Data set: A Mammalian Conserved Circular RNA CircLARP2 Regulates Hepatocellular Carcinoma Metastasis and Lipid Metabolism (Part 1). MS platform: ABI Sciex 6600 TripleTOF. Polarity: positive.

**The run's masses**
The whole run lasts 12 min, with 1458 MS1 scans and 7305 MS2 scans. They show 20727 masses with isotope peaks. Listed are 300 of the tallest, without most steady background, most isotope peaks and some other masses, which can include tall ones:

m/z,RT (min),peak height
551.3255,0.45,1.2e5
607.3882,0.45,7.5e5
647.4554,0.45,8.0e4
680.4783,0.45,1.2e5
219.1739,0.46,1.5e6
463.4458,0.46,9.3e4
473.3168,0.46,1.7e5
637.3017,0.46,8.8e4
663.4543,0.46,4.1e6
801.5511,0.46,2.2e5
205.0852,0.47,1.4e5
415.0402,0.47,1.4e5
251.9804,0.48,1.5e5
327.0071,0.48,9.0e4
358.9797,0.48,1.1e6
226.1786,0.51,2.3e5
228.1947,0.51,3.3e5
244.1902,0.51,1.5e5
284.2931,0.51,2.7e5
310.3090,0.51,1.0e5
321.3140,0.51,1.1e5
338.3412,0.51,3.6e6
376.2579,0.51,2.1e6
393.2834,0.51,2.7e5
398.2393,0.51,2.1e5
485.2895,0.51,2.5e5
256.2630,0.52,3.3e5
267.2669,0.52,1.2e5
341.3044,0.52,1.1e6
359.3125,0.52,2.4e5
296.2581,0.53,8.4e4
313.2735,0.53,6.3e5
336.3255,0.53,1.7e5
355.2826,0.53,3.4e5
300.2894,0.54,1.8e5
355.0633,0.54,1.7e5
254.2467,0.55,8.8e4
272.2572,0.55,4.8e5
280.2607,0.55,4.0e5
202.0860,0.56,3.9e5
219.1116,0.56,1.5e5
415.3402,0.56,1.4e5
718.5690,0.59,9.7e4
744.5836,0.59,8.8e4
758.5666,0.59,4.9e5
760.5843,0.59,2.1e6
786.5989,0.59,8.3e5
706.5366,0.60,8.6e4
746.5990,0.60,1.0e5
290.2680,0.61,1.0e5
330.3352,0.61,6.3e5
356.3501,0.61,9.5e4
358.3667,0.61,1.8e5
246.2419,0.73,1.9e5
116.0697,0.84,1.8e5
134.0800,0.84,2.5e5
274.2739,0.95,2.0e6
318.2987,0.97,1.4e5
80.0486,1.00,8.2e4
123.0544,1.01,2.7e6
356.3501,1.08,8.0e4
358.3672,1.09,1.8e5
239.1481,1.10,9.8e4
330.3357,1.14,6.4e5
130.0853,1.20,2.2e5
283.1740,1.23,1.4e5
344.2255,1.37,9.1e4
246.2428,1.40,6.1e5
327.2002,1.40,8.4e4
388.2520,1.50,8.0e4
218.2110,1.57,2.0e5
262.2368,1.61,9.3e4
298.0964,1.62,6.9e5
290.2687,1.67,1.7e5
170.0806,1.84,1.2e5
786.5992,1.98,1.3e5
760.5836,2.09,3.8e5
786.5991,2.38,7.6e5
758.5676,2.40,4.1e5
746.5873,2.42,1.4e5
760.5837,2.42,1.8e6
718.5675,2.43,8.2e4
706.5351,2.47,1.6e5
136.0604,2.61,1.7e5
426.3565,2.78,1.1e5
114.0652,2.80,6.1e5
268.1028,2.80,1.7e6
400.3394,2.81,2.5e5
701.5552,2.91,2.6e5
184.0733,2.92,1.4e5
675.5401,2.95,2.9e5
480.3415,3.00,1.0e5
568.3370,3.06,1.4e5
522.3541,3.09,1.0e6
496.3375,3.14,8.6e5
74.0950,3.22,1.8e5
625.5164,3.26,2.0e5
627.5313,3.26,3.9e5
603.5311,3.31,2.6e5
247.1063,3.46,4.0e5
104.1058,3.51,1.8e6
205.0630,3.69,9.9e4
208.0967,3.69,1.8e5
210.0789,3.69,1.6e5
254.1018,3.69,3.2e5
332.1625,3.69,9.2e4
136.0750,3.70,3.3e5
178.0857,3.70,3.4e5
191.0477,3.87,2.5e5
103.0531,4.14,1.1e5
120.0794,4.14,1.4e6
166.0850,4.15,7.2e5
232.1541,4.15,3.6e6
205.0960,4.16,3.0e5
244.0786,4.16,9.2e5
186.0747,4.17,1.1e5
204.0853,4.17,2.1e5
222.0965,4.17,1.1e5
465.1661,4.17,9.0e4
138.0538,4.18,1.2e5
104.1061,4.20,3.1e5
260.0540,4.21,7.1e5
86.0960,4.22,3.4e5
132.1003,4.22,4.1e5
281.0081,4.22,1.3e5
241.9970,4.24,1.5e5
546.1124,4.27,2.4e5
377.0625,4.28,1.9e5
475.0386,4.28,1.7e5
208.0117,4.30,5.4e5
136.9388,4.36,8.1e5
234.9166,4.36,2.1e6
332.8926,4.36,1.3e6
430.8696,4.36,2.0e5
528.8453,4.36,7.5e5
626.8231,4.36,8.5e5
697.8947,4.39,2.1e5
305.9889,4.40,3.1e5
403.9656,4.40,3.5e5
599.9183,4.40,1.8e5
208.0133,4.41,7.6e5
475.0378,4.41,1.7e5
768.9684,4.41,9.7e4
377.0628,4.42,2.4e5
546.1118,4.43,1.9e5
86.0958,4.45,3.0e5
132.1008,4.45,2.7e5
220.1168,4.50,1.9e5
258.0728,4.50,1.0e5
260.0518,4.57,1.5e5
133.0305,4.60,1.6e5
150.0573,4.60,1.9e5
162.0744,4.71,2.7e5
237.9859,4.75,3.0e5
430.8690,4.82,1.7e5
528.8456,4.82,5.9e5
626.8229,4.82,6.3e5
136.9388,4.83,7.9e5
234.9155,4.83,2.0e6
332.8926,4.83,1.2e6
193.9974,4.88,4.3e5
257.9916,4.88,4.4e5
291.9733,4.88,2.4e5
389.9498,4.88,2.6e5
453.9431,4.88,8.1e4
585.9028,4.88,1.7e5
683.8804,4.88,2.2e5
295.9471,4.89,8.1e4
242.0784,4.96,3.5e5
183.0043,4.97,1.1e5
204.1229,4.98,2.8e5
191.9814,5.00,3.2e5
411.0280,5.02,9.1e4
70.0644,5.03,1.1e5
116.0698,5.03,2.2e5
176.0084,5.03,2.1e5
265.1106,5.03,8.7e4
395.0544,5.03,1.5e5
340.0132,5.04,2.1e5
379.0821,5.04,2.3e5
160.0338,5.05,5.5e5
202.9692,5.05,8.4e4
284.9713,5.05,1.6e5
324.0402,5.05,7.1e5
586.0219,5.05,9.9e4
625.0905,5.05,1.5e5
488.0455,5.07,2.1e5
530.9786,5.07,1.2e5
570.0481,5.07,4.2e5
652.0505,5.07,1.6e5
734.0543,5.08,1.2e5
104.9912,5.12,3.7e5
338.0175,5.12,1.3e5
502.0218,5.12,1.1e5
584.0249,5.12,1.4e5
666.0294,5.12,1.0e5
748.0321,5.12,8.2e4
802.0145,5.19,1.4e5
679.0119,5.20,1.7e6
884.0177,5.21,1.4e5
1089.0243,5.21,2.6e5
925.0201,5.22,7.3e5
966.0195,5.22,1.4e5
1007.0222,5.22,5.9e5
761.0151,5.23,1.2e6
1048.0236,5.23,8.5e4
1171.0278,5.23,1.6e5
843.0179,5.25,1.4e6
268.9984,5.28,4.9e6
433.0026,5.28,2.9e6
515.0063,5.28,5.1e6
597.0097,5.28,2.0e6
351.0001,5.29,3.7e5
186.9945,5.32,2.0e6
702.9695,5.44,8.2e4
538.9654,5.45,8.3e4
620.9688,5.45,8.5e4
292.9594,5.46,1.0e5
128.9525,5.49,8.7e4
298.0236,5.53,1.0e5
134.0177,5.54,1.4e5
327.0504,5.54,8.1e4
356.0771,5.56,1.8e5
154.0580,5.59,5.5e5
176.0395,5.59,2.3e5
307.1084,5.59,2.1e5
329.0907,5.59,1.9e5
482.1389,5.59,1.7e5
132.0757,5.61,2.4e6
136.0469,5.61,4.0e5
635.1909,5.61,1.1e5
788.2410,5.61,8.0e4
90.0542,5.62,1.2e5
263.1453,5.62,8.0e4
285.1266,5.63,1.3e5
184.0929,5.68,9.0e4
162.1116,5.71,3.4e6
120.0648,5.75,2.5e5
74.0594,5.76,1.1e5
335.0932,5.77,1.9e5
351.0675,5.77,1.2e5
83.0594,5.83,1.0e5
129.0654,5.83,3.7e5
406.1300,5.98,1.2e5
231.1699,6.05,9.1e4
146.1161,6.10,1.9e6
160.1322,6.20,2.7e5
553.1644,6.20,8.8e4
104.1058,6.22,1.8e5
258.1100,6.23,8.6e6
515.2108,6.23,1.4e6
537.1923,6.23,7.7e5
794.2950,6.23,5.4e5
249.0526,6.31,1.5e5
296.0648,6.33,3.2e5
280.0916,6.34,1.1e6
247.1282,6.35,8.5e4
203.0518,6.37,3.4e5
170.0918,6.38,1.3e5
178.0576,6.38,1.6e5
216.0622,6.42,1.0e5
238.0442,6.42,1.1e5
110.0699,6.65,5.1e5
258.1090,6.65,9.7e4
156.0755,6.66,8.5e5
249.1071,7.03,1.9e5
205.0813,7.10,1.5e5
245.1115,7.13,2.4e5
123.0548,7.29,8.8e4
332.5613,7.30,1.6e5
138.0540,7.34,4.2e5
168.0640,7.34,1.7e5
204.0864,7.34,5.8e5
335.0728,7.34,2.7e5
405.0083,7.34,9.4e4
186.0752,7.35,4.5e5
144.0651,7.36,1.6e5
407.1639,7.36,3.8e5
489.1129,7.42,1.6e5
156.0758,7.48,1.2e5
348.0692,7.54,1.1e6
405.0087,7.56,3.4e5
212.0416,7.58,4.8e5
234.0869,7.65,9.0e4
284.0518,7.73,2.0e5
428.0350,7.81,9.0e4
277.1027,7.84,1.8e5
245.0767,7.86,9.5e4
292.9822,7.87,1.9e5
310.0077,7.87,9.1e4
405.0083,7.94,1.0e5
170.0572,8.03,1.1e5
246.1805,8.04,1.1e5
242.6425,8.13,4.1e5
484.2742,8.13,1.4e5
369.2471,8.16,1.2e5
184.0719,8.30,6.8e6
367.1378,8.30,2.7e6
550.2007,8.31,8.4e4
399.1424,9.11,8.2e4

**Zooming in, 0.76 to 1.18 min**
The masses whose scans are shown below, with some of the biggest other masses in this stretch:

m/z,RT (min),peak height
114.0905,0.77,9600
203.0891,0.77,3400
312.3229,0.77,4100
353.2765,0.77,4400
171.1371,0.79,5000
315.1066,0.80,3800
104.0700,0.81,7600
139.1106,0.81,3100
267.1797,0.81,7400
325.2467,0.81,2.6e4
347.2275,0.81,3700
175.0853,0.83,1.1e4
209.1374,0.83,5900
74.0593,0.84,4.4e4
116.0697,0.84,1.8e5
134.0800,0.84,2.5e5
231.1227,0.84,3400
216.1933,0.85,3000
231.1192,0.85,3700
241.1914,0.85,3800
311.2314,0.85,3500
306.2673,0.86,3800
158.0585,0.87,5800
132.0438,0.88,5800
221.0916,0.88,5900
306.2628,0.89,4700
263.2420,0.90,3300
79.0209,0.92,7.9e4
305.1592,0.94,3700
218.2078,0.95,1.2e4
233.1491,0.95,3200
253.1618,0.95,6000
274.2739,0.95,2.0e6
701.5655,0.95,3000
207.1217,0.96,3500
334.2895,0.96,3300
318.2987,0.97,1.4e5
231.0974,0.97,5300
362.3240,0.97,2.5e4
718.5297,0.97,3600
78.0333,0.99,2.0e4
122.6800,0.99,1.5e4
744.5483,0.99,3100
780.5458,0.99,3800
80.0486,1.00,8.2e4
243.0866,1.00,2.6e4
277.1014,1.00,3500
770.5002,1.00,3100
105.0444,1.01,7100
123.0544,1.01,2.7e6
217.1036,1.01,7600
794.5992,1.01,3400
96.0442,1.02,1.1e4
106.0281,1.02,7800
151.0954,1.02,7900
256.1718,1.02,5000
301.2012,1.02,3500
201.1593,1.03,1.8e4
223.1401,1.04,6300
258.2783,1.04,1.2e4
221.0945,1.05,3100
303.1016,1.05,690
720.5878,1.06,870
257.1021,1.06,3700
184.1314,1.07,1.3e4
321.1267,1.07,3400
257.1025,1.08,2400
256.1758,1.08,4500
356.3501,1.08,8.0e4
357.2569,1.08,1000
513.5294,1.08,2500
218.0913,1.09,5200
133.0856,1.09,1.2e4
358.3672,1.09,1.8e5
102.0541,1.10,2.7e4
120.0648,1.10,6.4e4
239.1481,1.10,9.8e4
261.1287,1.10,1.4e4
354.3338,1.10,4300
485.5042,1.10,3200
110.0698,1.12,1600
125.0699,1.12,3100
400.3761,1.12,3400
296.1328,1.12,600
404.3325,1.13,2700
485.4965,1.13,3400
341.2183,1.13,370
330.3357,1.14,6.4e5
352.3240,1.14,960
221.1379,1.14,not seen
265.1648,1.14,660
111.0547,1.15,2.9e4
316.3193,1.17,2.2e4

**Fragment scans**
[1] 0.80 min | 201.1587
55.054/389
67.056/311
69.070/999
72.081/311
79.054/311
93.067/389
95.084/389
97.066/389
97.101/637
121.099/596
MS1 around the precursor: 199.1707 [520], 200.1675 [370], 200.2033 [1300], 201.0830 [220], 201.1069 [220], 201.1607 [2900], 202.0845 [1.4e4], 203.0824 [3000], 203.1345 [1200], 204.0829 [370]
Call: Likely formula C10H20N2O2 ([M+H]+, ion C10H21N2O2+). Class: Fatty Acyls. A better scan would help confirm this.
Candidates for C10H20N2O2 [M+H]+, with the chance of each: decanediamide, NC(=O)CCCCCCCCC(N)=O, p=39%; other, p=61%
Peaks: 97.101 = C7H13+; 97.066 = C6H9O+; 95.084 = C7H11+; 93.067 = C2H9N2O2+; 79.054 = C6H7+; 72.081 = C4H10N+; 69.070 = C5H9+; 55.054 = C4H7+

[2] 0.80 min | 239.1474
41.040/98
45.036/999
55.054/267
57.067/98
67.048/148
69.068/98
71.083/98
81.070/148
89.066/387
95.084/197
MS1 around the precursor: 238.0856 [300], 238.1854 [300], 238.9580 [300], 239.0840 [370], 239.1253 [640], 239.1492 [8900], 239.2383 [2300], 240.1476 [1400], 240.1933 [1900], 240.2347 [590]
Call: Ion formula probably C10H23O6+. A better scan would help confirm this. Much of the strong signal is not assigned to this ion.

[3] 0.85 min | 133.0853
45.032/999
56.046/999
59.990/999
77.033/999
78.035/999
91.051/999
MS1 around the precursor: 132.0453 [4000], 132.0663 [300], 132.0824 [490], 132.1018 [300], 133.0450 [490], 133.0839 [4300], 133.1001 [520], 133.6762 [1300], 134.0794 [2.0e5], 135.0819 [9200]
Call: Ion formula probably C6H13O3+. May be an in-source fragment. Much of the strong signal is not assigned to this ion.

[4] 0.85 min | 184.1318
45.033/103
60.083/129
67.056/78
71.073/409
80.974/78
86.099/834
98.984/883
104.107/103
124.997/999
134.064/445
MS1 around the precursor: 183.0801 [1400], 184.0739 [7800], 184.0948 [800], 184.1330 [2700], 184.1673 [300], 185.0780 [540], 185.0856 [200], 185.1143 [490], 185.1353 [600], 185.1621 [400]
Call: Elutes with scan 1, and the two masses fit one molecule, C10H20N2O2, as [M+H]+ there and [M+H-NH3]+ here. So this ion is probably C10H18NO2+.

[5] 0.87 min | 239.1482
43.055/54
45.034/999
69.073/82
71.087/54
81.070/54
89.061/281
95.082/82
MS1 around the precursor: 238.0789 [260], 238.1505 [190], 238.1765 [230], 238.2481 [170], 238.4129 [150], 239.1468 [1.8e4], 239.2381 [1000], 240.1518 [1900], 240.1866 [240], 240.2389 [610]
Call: [M+H]+ of C10H22O6, probably pentaethylene glycol, OCCOCCOCCOCCOCCO. Class: Organooxygen compounds. A better scan would help confirm this.
Candidates for C10H22O6 [M+H]+, with the chance of each: pentaethylene glycol, OCCOCCOCCOCCOCCO, p=76%; other, p=24%
Peaks: 81.070 = C6H9+; 45.034 = C2H5O+; 43.055 = C3H7+

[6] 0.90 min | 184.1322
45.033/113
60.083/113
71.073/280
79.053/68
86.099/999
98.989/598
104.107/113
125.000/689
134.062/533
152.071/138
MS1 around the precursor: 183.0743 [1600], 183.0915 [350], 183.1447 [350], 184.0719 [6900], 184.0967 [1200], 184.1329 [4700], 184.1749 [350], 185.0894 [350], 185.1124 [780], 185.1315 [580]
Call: Appears at about the same time as scan 1, and the two masses fit one molecule, C10H20N2O2, as [M+H]+ there and [M+H-NH3]+ here. That would make the ion C10H18NO2+.

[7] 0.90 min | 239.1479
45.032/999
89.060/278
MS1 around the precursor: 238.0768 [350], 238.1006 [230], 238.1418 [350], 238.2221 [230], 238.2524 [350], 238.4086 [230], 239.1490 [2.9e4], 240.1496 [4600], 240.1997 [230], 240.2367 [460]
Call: Tentatively pentaethylene glycol, OCCOCCOCCOCCOCCO (C10H22O6, [M+H]+).
Candidates for C10H22O6 [M+H]+, with the chance of each: pentaethylene glycol, OCCOCCOCCOCCOCCO, p=51%; other, p=49%
Peaks: 89.060 = C4H9O2+; 45.032 = C2H5O+

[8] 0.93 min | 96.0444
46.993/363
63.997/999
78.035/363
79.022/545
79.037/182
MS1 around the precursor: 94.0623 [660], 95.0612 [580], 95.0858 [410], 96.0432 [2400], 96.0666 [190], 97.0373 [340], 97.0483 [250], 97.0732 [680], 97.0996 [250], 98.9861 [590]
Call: Ion formula probably C5H6NO+. Much of the strong signal is not assigned to this ion.

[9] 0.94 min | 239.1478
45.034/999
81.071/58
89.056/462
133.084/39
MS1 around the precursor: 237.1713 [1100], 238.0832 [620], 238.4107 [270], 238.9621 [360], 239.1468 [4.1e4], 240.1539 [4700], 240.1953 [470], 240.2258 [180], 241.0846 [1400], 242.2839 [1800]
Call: Tentatively pentaethylene glycol, OCCOCCOCCOCCOCCO (C10H22O6, [M+H]+).
Candidates for C10H22O6 [M+H]+, with the chance of each: pentaethylene glycol, OCCOCCOCCOCCOCCO, p=66%; other, p=34%
Peaks: 81.071 = C6H9+; 45.034 = C2H5O+

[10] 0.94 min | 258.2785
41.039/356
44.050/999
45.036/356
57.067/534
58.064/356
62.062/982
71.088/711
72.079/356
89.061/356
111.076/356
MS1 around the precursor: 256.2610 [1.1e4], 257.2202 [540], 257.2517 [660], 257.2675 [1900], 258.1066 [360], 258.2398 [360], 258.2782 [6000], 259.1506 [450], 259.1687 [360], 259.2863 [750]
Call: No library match. No confident formula. Low-mass fragments fit 58.064 C3H8N+, 44.050 C2H6N+, 41.039 C3H5+.

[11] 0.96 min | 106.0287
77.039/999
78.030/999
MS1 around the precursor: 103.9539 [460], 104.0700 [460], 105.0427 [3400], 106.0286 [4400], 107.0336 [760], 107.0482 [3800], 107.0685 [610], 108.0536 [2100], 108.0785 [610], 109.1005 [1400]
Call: Ion formula probably C6H4NO+. This ion alone may not settle the call.

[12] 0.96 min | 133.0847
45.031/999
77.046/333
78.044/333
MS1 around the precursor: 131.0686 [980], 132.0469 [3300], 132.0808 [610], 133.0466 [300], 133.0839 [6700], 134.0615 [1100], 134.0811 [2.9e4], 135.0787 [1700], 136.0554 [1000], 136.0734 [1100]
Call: Ion formula probably C6H13O3+. This ion alone may not settle the call. Much of the strong signal is not assigned to this ion.

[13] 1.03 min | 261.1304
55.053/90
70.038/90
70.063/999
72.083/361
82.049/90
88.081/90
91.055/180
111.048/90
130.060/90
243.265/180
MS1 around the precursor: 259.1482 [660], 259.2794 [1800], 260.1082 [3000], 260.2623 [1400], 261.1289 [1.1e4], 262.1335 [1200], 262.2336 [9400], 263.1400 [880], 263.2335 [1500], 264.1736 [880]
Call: Comes out with scan 5, and together they fit one molecule, C10H22O6, as [M+H]+ there and [M+Na]+ here. From this scan alone: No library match. No confident formula. Low-mass fragments fit 91.055 C7H7+, 55.053 C4H7+.

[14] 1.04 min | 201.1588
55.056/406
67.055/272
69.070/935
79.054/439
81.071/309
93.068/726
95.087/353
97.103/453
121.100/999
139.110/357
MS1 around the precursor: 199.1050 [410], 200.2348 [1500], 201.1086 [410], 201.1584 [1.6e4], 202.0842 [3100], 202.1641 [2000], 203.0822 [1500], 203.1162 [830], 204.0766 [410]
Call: Likely formula C10H20N2O2 ([M+H]+, ion C10H21N2O2+). Class: Fatty Acyls.
Candidates for C10H20N2O2 [M+H]+, with the chance of each: decanediamide, NC(=O)CCCCCCCCC(N)=O, p=48%; other, p=52%
Peaks: 139.110 = C9H15O+; 121.100 = C9H13+; 95.087 = C7H11+; 81.071 = C6H9+; 79.054 = C6H7+; 69.070 = C5H9+; 67.055 = C5H7+

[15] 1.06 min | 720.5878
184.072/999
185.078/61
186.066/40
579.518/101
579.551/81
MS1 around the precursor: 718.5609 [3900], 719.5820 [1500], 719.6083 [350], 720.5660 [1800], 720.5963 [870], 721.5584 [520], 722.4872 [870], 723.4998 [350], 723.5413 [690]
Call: Lipid: PC O-32:0 (C40H82NO7P, [M+H]+).
Peaks: 184.072 = C5H15NO4P+

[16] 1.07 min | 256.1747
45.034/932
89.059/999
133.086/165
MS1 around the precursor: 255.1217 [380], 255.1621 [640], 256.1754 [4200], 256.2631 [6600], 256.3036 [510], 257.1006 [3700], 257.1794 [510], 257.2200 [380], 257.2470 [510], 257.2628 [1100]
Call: This mass peaks at the same time as that of scan 5, and together they fit one molecule, C10H22O6, as [M+H]+ there and [M+NH4]+ here. That would make the ion C10H26NO6+.
Candidates for C10H22O6 [M+NH4]+, with the chance of each: pentaethylene glycol, OCCOCCOCCOCCOCCO, p=16%; other, p=84%
Peaks: 133.086 = C6H13O3+; 89.059 = C4H9O2+; 45.034 = C2H5O+

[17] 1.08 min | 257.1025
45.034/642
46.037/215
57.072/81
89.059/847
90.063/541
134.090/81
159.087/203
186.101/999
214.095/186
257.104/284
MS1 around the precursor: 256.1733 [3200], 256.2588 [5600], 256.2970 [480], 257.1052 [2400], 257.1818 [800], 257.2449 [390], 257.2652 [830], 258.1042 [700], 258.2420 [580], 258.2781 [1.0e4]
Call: [M+H]+ of C13H12N4O2, probably Lumiflavin, Cc1cc2nc3c(O)nc(=O)nc-3n(C)c2cc1C. The spectrum may be mixed.

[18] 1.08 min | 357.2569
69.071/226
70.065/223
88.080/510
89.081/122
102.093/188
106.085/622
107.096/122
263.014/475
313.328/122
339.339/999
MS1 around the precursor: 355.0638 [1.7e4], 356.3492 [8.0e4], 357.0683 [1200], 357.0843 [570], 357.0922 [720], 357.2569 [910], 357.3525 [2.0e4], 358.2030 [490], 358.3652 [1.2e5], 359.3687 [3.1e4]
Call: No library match. No confident formula. Low-mass fragments fit 106.085 C4H12NO2+, 102.093 C5H12NO+, 70.065 C4H8N+, 69.071 C5H9+. The spectrum may be mixed.

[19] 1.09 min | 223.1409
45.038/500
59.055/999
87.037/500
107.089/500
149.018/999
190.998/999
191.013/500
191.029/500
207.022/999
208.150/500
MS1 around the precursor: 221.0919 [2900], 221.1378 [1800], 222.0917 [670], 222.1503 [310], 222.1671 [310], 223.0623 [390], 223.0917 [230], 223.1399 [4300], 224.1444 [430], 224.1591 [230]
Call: This mass peaks at the same time as that of scan 1, and the two masses fit one molecule, C10H20N2O2, as [M+H]+ there and [M+Na]+ here. The ion is then C10H20N2NaO2+.

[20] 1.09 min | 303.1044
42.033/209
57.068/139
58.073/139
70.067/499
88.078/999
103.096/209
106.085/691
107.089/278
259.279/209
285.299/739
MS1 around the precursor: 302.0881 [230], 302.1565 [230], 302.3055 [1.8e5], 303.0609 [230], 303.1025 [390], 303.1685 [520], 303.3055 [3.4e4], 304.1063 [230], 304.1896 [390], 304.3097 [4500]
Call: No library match. No confident formula. Low-mass fragments fit 106.085 C4H12NO2+, 42.033 C2H4N+. The spectrum may be mixed.

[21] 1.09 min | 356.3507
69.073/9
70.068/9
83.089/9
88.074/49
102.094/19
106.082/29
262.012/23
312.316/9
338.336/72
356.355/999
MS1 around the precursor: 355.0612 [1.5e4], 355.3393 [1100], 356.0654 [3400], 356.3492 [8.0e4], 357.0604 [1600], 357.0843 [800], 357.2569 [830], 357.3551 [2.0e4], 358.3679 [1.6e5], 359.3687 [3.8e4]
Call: Ion formula probably C22H46NO2+.

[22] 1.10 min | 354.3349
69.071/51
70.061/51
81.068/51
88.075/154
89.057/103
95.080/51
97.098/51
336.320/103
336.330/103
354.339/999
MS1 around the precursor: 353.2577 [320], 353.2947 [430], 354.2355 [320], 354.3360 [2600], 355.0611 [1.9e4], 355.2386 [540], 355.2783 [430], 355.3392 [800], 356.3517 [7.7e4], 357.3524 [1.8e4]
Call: Ion formula probably C22H44NO2+. The call may need more than this one scan.

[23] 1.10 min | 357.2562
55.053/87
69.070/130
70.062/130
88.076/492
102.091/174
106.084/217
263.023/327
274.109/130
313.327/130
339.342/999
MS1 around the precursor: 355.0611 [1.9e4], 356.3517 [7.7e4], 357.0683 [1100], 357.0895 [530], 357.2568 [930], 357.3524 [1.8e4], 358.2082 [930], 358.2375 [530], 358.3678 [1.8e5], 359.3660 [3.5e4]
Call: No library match. No confident formula. Low-mass fragments fit 88.076 C4H10NO+, 69.070 C5H9+, 55.053 C4H7+. The spectrum may be mixed.

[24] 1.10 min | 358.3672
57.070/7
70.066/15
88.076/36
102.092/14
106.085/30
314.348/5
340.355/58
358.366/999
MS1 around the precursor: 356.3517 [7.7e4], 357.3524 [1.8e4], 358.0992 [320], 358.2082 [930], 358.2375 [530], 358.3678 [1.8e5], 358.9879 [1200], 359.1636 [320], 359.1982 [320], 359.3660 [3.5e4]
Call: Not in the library, but it fragments like Lauryldiethanolamine (CCCCCCCCCCCCN(CCO)CCO) offset by +84.0939 = +C6H12. That gives C22H47NO2 ([M+H]+). The link is tentative.
Peaks: 358.366 = C22H48NO2+ precursor; 340.355 = C22H46NO+; 106.085 = C4H12NO2+; 102.092 = C5H12NO+; 88.076 = C4H10NO+; 70.066 = C4H8N+; 57.070 = C4H9+

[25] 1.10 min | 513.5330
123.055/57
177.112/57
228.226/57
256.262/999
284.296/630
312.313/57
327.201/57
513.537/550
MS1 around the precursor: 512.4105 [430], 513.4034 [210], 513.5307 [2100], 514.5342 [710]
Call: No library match. Ranked ion formulas (unconfirmed): C32H69N2O2+ 0.25.

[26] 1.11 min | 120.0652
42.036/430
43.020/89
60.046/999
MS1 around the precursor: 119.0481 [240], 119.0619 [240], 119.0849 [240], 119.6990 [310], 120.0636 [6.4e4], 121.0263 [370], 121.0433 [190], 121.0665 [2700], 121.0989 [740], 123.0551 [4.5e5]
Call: Composition C4H10NO3+; not identified further. This ion alone may not settle the call. Much of the strong signal is not assigned to this ion.

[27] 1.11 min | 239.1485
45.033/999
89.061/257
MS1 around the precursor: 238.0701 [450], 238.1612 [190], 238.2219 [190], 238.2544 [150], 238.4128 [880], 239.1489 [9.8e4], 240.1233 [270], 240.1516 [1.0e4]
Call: Tentatively pentaethylene glycol, OCCOCCOCCOCCOCCO (C10H22O6, [M+H]+).
Candidates for C10H22O6 [M+H]+, with the chance of each: pentaethylene glycol, OCCOCCOCCOCCOCCO, p=66%; other, p=34%
Peaks: 45.033 = C2H5O+

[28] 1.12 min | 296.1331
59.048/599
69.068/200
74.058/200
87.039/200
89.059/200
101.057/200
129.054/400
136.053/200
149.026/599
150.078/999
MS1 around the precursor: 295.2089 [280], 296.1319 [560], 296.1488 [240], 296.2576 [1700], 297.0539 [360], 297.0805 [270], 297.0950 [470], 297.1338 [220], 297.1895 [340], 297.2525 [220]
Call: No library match. No confident formula. Low-mass fragments fit 89.059 C4H9O2+, 69.068 C5H9+, 59.048 C3H7O+. The spectrum may be mixed.

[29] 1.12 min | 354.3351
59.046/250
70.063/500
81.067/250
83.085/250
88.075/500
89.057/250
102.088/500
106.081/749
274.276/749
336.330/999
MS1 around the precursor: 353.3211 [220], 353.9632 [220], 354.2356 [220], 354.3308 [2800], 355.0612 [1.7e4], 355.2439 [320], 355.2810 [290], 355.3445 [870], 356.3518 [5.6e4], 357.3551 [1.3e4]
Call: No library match. No confident formula. Low-mass fragments fit 88.075 C4H10NO+, 83.085 C6H11+.

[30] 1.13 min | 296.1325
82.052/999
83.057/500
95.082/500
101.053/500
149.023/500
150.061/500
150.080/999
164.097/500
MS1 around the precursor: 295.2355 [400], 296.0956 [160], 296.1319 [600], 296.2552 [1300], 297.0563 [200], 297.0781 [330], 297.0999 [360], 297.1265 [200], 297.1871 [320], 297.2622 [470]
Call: Likely formula C12H17N5O4 ([M+H]+, ion C12H18N5O4+). A better scan would help confirm this. The spectrum may be mixed.
Candidates for C12H17N5O4 [M+H]+, with the chance of each: N6,N6-Dimethyladenosine, CN(C)c1ncnc2c1ncn2C1OC(CO)C(O)C1O, p=7%; n6-ethyladenosine, CCNc1ncnc2c1ncn2C1OC(CO)C(O)C1O, p=3%; other, p=90%
Peaks: 149.023 = C8H5O3+

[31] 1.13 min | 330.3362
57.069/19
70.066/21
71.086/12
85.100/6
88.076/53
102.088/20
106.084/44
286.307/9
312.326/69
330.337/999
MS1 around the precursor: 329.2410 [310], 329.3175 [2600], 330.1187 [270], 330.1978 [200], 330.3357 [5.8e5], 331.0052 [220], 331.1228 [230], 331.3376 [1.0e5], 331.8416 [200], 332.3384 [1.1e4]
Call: Composition C20H44NO2+; not identified further.
Peaks: 330.337 = C20H44NO2+ precursor; 312.326 = C20H42NO+; 85.100 = C6H13+; 71.086 = C5H11+; 57.069 = C4H9+

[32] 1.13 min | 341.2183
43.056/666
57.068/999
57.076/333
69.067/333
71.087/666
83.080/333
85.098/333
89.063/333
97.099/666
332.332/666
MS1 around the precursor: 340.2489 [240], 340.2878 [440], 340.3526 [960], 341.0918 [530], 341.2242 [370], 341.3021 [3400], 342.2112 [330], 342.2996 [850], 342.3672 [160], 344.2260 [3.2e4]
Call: Ion formula probably C16H29N4O4+. The call may need more than this one scan. Much of the strong signal is not assigned to this ion.

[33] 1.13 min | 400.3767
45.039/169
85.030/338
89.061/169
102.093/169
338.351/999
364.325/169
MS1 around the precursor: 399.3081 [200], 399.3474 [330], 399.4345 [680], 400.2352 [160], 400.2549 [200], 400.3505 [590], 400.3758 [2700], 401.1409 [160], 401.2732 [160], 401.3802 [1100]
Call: Likely formula C24H49NO3 ([M+H]+, ion C24H50NO3+). A better scan would help confirm this.
Candidates for C24H49NO3 [M+H]+, with the chance of each: CCCCCCCCC=CCCCCCCCCN(CCO)CCOCCO, p=41%; other, p=59%
Peaks: 102.093 = C5H12NO+

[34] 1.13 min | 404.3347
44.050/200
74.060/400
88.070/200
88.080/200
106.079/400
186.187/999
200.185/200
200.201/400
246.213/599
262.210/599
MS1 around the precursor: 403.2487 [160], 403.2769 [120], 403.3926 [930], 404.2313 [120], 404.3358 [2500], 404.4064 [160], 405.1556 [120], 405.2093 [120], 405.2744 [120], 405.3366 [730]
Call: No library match. No confident formula. Low-mass fragments fit 74.060 C3H8NO+, 44.050 C2H6N+.

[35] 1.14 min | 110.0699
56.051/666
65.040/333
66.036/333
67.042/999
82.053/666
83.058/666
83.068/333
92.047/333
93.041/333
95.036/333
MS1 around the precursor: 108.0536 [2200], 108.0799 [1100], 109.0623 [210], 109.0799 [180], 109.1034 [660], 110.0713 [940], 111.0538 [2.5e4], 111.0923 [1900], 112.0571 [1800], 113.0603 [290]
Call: Composition C5H8N3+; not identified further. A better scan would help confirm this. Much of the strong signal is not assigned to this ion.

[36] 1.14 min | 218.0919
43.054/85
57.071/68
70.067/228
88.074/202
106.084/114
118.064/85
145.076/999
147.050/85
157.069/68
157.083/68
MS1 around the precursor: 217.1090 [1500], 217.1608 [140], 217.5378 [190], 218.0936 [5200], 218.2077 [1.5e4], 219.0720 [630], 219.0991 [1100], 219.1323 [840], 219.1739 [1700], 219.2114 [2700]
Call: Ion formula probably C11H12N3O2+. A better scan would help confirm this. The spectrum may be mixed.
Peaks: 145.076 = C9H9N2+; 118.064 = C8H8N+; 43.054 = C3H7+

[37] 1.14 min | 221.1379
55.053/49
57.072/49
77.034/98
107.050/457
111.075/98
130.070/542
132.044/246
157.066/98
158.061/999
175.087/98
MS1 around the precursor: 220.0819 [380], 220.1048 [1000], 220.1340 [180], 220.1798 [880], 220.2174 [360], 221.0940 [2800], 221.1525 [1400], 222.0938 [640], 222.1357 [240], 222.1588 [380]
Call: Composition C10H21O5+; not identified further. This ion alone may not settle the call. Much of the strong signal is not assigned to this ion.

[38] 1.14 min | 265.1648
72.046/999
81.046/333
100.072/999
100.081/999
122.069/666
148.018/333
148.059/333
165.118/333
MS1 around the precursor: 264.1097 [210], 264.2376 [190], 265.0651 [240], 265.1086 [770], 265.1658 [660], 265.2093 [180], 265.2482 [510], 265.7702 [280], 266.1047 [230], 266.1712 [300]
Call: Ion formula probably C12H25O6+. This ion alone may not settle the call. Much of the strong signal is not assigned to this ion. The spectrum may be mixed.

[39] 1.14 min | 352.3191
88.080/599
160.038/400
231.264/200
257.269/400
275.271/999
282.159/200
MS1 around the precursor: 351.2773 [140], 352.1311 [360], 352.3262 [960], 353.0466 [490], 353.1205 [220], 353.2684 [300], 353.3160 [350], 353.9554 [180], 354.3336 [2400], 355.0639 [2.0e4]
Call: Composition C20H43NNaO2+; not identified further. This ion alone may not settle the call.

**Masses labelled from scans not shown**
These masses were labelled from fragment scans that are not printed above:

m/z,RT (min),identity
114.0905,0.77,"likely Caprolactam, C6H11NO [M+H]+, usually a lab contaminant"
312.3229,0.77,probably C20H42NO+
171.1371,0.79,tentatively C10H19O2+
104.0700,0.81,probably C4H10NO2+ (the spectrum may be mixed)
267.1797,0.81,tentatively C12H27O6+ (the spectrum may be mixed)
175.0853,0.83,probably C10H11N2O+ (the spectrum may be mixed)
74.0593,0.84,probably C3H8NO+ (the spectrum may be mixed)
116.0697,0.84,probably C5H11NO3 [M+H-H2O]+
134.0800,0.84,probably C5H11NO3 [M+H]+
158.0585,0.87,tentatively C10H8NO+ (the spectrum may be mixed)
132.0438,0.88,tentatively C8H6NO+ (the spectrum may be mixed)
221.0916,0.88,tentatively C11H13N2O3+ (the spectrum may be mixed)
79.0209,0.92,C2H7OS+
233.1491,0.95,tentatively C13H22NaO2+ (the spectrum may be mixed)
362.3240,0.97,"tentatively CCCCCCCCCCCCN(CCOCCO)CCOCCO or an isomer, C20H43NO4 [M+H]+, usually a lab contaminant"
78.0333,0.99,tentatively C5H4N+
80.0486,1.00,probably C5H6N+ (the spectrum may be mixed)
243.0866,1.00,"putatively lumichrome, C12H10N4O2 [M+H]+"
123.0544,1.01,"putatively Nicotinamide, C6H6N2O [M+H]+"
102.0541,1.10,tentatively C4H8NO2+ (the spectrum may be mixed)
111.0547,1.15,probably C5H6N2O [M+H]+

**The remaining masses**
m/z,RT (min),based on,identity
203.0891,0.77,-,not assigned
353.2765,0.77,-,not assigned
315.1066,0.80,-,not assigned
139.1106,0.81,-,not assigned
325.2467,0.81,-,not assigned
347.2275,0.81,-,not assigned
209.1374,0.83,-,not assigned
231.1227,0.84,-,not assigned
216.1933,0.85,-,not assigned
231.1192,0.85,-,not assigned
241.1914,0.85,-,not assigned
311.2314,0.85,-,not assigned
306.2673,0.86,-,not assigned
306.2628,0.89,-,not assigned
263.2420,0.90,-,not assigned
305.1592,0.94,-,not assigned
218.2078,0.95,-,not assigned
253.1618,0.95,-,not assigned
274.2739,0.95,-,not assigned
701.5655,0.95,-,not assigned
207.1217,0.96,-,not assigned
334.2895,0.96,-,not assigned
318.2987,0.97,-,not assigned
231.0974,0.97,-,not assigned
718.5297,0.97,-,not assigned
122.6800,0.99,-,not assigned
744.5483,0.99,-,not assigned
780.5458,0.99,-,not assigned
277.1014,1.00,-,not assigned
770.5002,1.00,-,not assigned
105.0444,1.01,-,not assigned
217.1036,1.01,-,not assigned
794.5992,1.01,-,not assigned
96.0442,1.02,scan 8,tentatively C5H6NO+ (the spectrum may be mixed)
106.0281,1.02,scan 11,tentatively C6H4NO+
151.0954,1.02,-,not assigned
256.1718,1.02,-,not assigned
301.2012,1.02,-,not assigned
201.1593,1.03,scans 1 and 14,probably C10H20N2O2 [M+H]+
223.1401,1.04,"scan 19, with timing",probably [M+Na]+ of the molecule that gives 201.1593 (C10H20N2O2)
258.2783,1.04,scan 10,not assigned
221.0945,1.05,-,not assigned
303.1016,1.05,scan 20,not assigned
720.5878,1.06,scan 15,"PC O-32:0, C40H82NO7P [M+H]+"
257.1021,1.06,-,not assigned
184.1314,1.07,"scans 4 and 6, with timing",probably [M+H-NH3]+ of the molecule that gives 201.1593 (C10H20N2O2)
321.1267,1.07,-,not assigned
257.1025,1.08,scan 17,"likely Lumiflavin, C13H12N4O2 [M+H]+ (the spectrum may be mixed)"
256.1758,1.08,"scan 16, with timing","probably [M+NH4]+ of the molecule that gives 239.1481 (likely pentaethylene glycol), usually a lab contaminant"
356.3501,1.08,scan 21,tentatively C22H46NO2+
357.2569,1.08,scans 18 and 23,not assigned
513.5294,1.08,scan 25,not assigned
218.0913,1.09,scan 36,tentatively C11H12N3O2+ (the spectrum may be mixed)
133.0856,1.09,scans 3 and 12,tentatively C6H13O3+ (the spectrum may be mixed)
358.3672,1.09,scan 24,probably C22H47NO2 [M+H]+
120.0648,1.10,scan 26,probably C4H10NO3+ (the spectrum may be mixed)
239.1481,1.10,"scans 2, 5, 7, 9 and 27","likely pentaethylene glycol, C10H22O6 [M+H]+, usually a lab contaminant"
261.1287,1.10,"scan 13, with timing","probably [M+Na]+ of the molecule that gives 239.1481 (likely pentaethylene glycol), usually a lab contaminant"
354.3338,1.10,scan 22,tentatively C22H44NO2+
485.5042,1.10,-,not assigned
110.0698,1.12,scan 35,probably C5H8N3+ (the spectrum may be mixed)
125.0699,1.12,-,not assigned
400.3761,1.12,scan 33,probably C24H49NO3 [M+H]+
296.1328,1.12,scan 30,probably C12H17N5O4 [M+H]+ (the spectrum may be mixed)
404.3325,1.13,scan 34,not assigned
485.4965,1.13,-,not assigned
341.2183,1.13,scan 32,tentatively C16H29N4O4+ (the spectrum may be mixed)
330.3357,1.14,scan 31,C20H44NO2+
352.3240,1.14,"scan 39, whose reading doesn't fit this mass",not assigned
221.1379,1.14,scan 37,"probably C10H21O5+ (the spectrum may be mixed) (not in the survey scan, so doubtful)"
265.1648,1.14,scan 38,tentatively C12H25O6+ (the spectrum may be mixed)
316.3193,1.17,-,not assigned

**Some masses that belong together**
- At 1.03 min, 3 masses probably come from one molecule, C10H20N2O2: 201.1593 [M+H]+, 223.1401 [M+Na]+ and 184.1314 [M+H-NH3]+.
- At 1.10 min, 3 masses probably come from one molecule, likely pentaethylene glycol (C10H22O6), usually a lab contaminant: 239.1481 [M+H]+, 261.1287 [M+Na]+ and 256.1758 [M+NH4]+.